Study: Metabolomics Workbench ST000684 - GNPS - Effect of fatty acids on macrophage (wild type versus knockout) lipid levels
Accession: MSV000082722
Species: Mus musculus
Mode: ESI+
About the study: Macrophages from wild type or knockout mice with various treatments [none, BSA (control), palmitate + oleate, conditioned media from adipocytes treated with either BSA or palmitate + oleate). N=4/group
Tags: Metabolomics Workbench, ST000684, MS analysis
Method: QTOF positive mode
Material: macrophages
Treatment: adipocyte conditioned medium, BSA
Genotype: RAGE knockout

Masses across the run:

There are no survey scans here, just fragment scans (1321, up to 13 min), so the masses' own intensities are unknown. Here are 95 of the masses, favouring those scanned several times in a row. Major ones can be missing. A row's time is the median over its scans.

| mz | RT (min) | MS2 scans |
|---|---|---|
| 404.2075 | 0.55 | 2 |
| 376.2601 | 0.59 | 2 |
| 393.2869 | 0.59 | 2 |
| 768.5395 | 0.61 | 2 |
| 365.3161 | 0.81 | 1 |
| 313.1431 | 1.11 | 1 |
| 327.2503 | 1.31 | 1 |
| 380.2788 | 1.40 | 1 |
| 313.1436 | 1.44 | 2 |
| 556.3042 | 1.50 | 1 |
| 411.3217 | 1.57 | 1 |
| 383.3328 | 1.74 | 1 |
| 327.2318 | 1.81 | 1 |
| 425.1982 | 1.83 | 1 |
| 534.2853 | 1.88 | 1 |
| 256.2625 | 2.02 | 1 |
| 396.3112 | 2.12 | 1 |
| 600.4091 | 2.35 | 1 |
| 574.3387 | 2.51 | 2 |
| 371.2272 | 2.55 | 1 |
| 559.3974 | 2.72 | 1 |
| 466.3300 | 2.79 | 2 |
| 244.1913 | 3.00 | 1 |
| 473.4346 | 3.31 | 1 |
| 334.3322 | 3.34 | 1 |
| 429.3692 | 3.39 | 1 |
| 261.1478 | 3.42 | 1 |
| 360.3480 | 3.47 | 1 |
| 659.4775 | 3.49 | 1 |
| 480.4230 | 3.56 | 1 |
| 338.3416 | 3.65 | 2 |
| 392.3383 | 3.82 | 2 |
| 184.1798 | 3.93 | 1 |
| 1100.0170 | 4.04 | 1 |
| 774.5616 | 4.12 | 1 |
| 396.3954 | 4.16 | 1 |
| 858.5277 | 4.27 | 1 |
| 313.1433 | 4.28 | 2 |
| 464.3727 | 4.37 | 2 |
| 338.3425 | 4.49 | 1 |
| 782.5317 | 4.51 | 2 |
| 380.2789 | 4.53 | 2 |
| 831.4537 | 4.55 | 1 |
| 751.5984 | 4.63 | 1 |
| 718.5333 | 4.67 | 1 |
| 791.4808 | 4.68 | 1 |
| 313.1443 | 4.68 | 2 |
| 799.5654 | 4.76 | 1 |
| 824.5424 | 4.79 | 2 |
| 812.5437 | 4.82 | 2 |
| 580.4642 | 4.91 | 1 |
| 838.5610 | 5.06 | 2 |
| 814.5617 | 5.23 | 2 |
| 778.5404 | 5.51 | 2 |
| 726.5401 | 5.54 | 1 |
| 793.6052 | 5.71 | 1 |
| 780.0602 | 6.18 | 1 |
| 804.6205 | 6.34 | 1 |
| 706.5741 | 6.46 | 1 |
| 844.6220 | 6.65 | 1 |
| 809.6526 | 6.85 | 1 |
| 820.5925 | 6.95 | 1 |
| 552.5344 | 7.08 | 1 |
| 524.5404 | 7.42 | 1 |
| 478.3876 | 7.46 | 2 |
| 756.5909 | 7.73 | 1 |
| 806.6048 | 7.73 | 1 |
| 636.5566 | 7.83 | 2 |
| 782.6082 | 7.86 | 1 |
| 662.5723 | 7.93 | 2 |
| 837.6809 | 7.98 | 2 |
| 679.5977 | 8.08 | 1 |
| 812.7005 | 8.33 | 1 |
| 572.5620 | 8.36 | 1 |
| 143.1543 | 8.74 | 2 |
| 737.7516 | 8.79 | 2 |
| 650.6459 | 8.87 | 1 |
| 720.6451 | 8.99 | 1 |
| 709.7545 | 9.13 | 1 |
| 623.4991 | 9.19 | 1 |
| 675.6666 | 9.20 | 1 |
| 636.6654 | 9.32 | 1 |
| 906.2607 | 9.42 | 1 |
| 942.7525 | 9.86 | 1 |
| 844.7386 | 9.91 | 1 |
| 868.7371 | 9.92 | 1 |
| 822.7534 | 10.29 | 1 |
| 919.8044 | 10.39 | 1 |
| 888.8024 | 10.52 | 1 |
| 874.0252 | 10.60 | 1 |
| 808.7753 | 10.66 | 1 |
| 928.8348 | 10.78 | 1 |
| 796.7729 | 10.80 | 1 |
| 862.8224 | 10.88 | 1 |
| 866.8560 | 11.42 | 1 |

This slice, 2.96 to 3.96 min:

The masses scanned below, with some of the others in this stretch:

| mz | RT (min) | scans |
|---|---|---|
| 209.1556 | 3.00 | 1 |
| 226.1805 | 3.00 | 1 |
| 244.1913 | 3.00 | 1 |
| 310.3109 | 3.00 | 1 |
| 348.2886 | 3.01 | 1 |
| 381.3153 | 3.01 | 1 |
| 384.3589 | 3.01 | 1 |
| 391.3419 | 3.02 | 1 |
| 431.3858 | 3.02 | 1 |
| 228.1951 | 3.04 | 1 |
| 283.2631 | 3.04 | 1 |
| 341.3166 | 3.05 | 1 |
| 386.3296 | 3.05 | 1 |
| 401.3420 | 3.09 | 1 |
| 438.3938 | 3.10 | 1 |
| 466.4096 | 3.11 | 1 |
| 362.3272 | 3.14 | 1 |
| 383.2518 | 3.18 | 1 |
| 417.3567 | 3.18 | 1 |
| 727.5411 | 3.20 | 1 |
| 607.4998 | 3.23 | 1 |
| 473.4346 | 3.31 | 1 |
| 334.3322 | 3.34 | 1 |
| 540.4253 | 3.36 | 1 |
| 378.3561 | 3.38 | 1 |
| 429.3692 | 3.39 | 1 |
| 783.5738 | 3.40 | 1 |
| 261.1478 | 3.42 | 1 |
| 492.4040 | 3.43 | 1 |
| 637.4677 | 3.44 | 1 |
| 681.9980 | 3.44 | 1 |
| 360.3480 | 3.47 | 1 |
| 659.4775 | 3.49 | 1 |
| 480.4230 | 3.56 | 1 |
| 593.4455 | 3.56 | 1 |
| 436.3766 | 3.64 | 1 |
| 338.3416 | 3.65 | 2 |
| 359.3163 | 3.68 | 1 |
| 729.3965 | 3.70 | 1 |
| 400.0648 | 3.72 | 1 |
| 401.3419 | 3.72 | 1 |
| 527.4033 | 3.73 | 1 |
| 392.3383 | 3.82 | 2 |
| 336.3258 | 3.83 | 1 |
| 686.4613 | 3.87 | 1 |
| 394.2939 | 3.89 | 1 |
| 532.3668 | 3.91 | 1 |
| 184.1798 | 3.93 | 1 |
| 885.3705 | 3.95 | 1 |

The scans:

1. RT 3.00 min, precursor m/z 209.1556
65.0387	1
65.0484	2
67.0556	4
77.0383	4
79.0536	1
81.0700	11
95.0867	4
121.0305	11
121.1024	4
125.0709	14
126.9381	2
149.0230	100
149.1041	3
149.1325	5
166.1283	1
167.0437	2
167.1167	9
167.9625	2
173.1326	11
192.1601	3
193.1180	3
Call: By mass alone: 81.0700 C6H9+. No formula scored well. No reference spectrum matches.

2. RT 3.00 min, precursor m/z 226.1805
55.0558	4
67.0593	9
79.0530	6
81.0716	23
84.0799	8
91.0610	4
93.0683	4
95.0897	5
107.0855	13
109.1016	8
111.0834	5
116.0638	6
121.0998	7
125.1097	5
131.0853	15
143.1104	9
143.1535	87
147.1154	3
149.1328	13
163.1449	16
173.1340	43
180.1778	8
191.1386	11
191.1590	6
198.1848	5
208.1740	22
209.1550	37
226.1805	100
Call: Precursor loses NH3 to 209.1550. Composition C13H24NO2+; not identified further. A better scan would help confirm this.

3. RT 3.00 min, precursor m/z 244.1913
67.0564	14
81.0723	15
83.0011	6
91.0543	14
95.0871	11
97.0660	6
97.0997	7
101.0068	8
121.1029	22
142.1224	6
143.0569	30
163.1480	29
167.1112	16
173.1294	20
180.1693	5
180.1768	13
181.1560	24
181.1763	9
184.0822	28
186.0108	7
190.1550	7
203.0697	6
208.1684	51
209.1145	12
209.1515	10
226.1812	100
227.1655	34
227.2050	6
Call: Precursor loses NH3 to 227.1655, H2O to 226.1812. Ranked ion formulas (unconfirmed): C13H26NO3+, score 0.92. Top candidate: [M+H]+ of C13H25NO3. Under C13H26NO3+: assigned product ions: 226.1812 C13H24NO2+, 208.1684 C13H22NO+. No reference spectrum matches.

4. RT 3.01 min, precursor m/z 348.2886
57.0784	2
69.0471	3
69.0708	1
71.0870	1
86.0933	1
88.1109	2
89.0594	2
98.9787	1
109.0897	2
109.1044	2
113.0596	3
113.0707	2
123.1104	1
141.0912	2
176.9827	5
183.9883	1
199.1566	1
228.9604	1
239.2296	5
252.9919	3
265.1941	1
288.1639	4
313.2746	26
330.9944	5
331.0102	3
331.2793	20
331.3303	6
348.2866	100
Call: By mass alone: 113.0707 C5H9N2O+, 89.0594 C4H9O2+. No formula scored well. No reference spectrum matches.

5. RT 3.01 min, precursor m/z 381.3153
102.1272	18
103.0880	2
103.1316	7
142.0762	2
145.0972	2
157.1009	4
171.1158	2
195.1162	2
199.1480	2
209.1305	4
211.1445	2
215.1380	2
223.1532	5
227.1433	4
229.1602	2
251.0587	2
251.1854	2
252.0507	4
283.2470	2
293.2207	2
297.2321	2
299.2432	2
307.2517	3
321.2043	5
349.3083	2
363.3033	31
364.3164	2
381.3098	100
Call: Precursor loses H2O to 363.3033. By mass alone: 157.1009 C12H13+, 102.1272 C6H16N+. No formula scored well. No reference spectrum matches.

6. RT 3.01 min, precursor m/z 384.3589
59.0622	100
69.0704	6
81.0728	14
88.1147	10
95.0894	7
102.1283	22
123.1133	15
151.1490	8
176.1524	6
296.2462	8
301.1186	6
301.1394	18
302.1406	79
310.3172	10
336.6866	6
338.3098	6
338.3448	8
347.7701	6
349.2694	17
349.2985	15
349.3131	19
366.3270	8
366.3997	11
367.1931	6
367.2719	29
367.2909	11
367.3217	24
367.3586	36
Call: By mass alone: 151.1490 C11H19+, 102.1283 C6H16N+, 69.0704 C5H9+. No formula scored well. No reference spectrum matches.

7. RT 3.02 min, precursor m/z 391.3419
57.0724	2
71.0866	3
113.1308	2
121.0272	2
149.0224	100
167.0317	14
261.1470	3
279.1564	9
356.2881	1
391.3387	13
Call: Best ion formula, uncertain: C22H47O5+. This spectrum alone may not be enough to confirm it.

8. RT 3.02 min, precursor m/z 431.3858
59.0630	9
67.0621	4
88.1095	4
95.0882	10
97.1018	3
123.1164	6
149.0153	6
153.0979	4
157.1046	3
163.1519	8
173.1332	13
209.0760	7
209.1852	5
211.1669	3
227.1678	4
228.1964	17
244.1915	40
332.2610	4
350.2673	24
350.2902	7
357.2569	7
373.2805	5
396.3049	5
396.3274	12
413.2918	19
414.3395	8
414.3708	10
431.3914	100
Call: By mass alone: 173.1332 C13H17+, 123.1164 C9H15+, 97.1018 C7H13+. No formula scored well. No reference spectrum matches.

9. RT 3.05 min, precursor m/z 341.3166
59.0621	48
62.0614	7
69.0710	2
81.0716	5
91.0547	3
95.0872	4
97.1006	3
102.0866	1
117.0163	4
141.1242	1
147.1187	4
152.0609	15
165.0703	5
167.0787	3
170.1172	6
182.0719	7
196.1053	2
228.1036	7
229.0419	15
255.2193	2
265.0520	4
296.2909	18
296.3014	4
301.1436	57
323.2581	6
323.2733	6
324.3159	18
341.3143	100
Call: By mass alone: 97.1006 C7H13+, 91.0547 C7H7+. No formula scored well. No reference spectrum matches.

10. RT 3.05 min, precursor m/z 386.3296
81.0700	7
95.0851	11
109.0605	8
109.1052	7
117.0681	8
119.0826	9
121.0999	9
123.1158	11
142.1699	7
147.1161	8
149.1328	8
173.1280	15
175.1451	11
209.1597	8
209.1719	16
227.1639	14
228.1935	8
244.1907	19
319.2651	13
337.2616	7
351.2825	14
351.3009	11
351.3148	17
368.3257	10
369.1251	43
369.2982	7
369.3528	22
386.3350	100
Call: By mass alone: 149.1328 C11H17+, 147.1161 C11H15+, 95.0851 C7H11+, 81.0700 C6H9+. No formula scored well. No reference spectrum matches.

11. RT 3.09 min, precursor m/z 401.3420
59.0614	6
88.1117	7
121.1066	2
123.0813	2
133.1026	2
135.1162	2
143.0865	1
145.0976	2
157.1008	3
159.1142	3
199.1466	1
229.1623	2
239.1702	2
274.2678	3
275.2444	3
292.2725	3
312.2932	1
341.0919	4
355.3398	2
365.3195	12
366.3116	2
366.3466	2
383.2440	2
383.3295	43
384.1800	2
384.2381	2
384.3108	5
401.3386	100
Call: Peaks explained: 383.3295 C27H43O+, 365.3195 C27H41+, 157.1008 C12H13+, 123.0813 C8H11O+. C27H45O2+; most likely C27H44O2 as [M+H]+. No structure assigned.
Structure candidates, most likely first: alfacalcidol, C=C1C(=CC=C2CCCC3(C)C2CCC3C(C)CCCC(C)C)CC(O)CC1O as [M+H]+, p=27%; cholesta-5,7-dien-3beta,25-diol, CC(CCCC(C)(C)O)C1CCC2C3=CC=C4CC(O)CCC4(C)C3CCC21C as [M+H]+, p=7%; 7alpha,25-dihydroxycholesterol, CC(CCCC(C)(C)O)C1CCC2C3C(O)C=C4CC(O)CCC4(C)C3CCC12C as [M+H-H2O]+, p=7%; cholestan-6-oxo-3,5-diol (LMST01010126), CC(C)CCCC(C)C1CCC2C3CC(=O)C4(O)CC(O)CCC4(C)C3CCC12C as [M+H-H2O]+, p=6%; not listed, p=53%

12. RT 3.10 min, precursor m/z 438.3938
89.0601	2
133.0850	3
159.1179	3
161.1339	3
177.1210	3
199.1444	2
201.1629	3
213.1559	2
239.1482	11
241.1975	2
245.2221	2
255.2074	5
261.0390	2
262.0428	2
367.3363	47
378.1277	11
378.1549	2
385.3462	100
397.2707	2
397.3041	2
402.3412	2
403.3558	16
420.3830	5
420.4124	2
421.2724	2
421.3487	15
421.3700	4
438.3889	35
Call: Fragments: 420.3830 C27H50NO2+, 403.3558 C27H47O2+, 385.3462 C27H45O+, 367.3363 C27H43+. C27H52NO3+; most likely C27H48O3 as [M+NH4]+. No structure assigned. Class: Steroids and steroid derivatives.
Structure candidates for C27H48O3 [M+NH4]+, most likely first: Cholestane-3,5,6-triol, CC(C)CCCC(C)C1CCC2C3CC(O)C4(O)CC(O)CCC4(C)C3CCC12C, p=37%; 5beta-cholestane-3alpha,7alpha,12alpha-triol, CC(C)CCCC(C)C1CCC2C3C(O)CC4CC(O)CCC4(C)C3CC(O)C12C, p=21%; CC(C)CCCC(C)C1CCC2C1(C)CCC1C3(C)CCC(O)CC3C(O)CC21O, p=7%; CC(C)CCCC(C)C1CCC2C3C(O)CC4(O)CC(O)CCC4(C)C3CCC12C, p=5%; CC(C)CCCC(C)C1CCC2C3C(O)C(O)C4CC(O)CCC4(C)C3CCC12C, p=4%; not listed, p=26%

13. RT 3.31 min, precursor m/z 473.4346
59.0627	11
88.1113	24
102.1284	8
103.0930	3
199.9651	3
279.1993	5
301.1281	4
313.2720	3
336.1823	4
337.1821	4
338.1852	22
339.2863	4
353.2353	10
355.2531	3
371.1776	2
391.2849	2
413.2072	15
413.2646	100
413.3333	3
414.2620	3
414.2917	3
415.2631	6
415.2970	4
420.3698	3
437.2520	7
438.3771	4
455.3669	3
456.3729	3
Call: By mass alone: 102.1284 C6H16N+, 88.1113 C5H14N+. No formula scored well. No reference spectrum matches.

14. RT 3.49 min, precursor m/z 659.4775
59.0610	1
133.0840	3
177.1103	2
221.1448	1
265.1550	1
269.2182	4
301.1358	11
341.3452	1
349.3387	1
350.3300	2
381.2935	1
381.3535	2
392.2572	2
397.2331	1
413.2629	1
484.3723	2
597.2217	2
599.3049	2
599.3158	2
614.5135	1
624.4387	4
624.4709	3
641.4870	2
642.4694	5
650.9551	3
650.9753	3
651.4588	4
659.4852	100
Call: Precursor loses H2O + NH3 to 624.4387. By mass alone: 59.0610 C2H7N2+. No formula scored well. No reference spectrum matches.

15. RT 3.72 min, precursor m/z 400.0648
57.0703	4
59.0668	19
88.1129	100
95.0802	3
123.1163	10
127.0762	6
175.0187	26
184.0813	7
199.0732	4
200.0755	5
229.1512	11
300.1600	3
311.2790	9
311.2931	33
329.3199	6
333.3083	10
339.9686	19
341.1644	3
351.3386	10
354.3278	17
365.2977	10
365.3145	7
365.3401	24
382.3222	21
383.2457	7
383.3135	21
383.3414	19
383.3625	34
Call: By mass alone: 127.0762 C7H11O2+, 123.1163 C9H15+, 88.1129 C5H14N+. No formula scored well. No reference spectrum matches.

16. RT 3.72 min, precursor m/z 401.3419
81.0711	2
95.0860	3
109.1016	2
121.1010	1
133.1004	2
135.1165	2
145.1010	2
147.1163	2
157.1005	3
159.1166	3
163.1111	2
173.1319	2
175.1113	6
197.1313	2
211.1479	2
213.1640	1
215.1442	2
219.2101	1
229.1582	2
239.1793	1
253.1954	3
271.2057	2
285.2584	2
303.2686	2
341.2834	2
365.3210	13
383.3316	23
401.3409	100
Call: Fragment formulas: 383.3316 C27H43O+, 365.3210 C27H41+, 175.1113 C12H15O+, 159.1166 C12H15+. C27H45O2+; most likely C27H44O2 as [M+H]+. No structure assigned. Class: Steroids and steroid derivatives.
Structure candidates for C27H44O2 [M+H]+, most likely first: cholesta-5,7-dien-3beta,25-diol, CC(CCCC(C)(C)O)C1CCC2C3=CC=C4CC(O)CCC4(C)C3CCC21C, p=5%; alfacalcidol, C=C1C(=CC=C2CCCC3(C)C2CCC3C(C)CCCC(C)C)CC(O)CC1O, p=4%; CC(C)CCCC(C)C1CCC2C3=C(C(=O)CC21C)C1(C)CCC(O)CC1CC3, p=4%; not listed, p=87%

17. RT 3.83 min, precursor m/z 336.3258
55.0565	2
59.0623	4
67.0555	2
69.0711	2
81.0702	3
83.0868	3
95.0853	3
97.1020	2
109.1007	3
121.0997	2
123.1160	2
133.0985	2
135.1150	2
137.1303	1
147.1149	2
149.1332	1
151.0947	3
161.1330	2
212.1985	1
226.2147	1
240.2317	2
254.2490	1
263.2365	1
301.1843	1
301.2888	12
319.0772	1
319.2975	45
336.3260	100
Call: Peaks explained: 319.2975 C22H39O+, 301.2888 C22H37+, 95.0853 C7H11+, 81.0702 C6H9+. Composition C22H42NO+; not identified further.

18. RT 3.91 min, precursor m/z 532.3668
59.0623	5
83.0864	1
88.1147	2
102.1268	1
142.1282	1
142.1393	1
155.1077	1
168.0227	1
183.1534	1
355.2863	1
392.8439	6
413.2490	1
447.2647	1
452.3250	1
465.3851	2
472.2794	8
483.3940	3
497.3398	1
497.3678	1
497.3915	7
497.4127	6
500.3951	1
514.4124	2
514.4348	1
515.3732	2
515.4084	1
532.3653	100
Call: By mass alone: 102.1268 C6H16N+, 83.0864 C6H11+. No formula scored well. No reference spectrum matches.

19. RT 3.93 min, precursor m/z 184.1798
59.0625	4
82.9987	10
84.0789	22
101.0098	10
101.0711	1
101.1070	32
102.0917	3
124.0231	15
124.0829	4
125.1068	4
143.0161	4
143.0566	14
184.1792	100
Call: Precursor loses C3H9N to 125.1068. Best ion formula, uncertain: C10H22N3+. This spectrum alone may not be enough to confirm it.

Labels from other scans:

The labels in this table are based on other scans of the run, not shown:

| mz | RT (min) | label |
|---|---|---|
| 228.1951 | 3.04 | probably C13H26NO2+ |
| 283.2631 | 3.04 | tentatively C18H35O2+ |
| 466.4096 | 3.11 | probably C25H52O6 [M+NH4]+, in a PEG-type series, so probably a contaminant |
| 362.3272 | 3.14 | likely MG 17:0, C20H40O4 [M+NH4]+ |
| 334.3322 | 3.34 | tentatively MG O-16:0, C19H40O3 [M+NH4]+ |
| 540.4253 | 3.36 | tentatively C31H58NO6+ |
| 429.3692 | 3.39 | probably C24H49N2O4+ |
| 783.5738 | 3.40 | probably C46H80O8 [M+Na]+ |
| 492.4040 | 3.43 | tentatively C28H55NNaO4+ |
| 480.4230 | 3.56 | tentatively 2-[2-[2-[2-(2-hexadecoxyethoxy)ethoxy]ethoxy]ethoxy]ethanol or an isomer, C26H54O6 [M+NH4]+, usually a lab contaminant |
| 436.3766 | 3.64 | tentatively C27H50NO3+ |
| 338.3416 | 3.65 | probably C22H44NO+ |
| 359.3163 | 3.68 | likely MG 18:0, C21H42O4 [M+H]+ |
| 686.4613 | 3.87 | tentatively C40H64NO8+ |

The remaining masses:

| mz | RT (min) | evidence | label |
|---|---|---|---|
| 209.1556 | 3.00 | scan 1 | unassigned |
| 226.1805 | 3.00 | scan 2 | probably C13H24NO2+ |
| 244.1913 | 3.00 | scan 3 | unassigned |
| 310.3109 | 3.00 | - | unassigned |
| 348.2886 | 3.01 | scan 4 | unassigned |
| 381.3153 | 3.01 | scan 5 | unassigned |
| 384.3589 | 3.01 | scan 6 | unassigned |
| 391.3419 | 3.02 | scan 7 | tentatively C22H47O5+ |
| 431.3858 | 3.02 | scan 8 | unassigned |
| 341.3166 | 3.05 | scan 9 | unassigned |
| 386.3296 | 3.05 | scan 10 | unassigned |
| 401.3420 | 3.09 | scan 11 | probably C27H44O2 [M+H]+ |
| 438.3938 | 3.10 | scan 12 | probably C27H48O3 [M+NH4]+ |
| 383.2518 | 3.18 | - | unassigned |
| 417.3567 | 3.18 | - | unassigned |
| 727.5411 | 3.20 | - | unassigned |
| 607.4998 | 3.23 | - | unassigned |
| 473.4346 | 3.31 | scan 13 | unassigned |
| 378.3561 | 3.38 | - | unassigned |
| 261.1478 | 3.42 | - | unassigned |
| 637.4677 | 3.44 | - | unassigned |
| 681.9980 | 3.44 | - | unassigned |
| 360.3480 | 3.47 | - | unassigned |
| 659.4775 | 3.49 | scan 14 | unassigned |
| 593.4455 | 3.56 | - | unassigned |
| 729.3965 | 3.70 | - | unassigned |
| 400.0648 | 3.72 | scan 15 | unassigned |
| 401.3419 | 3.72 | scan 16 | probably C27H44O2 [M+H]+ |
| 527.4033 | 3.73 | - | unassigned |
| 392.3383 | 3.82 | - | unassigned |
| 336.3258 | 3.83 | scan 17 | C22H42NO+ |
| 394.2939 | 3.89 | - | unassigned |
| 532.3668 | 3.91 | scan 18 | unassigned |
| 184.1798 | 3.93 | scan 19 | tentatively C10H22N3+ |
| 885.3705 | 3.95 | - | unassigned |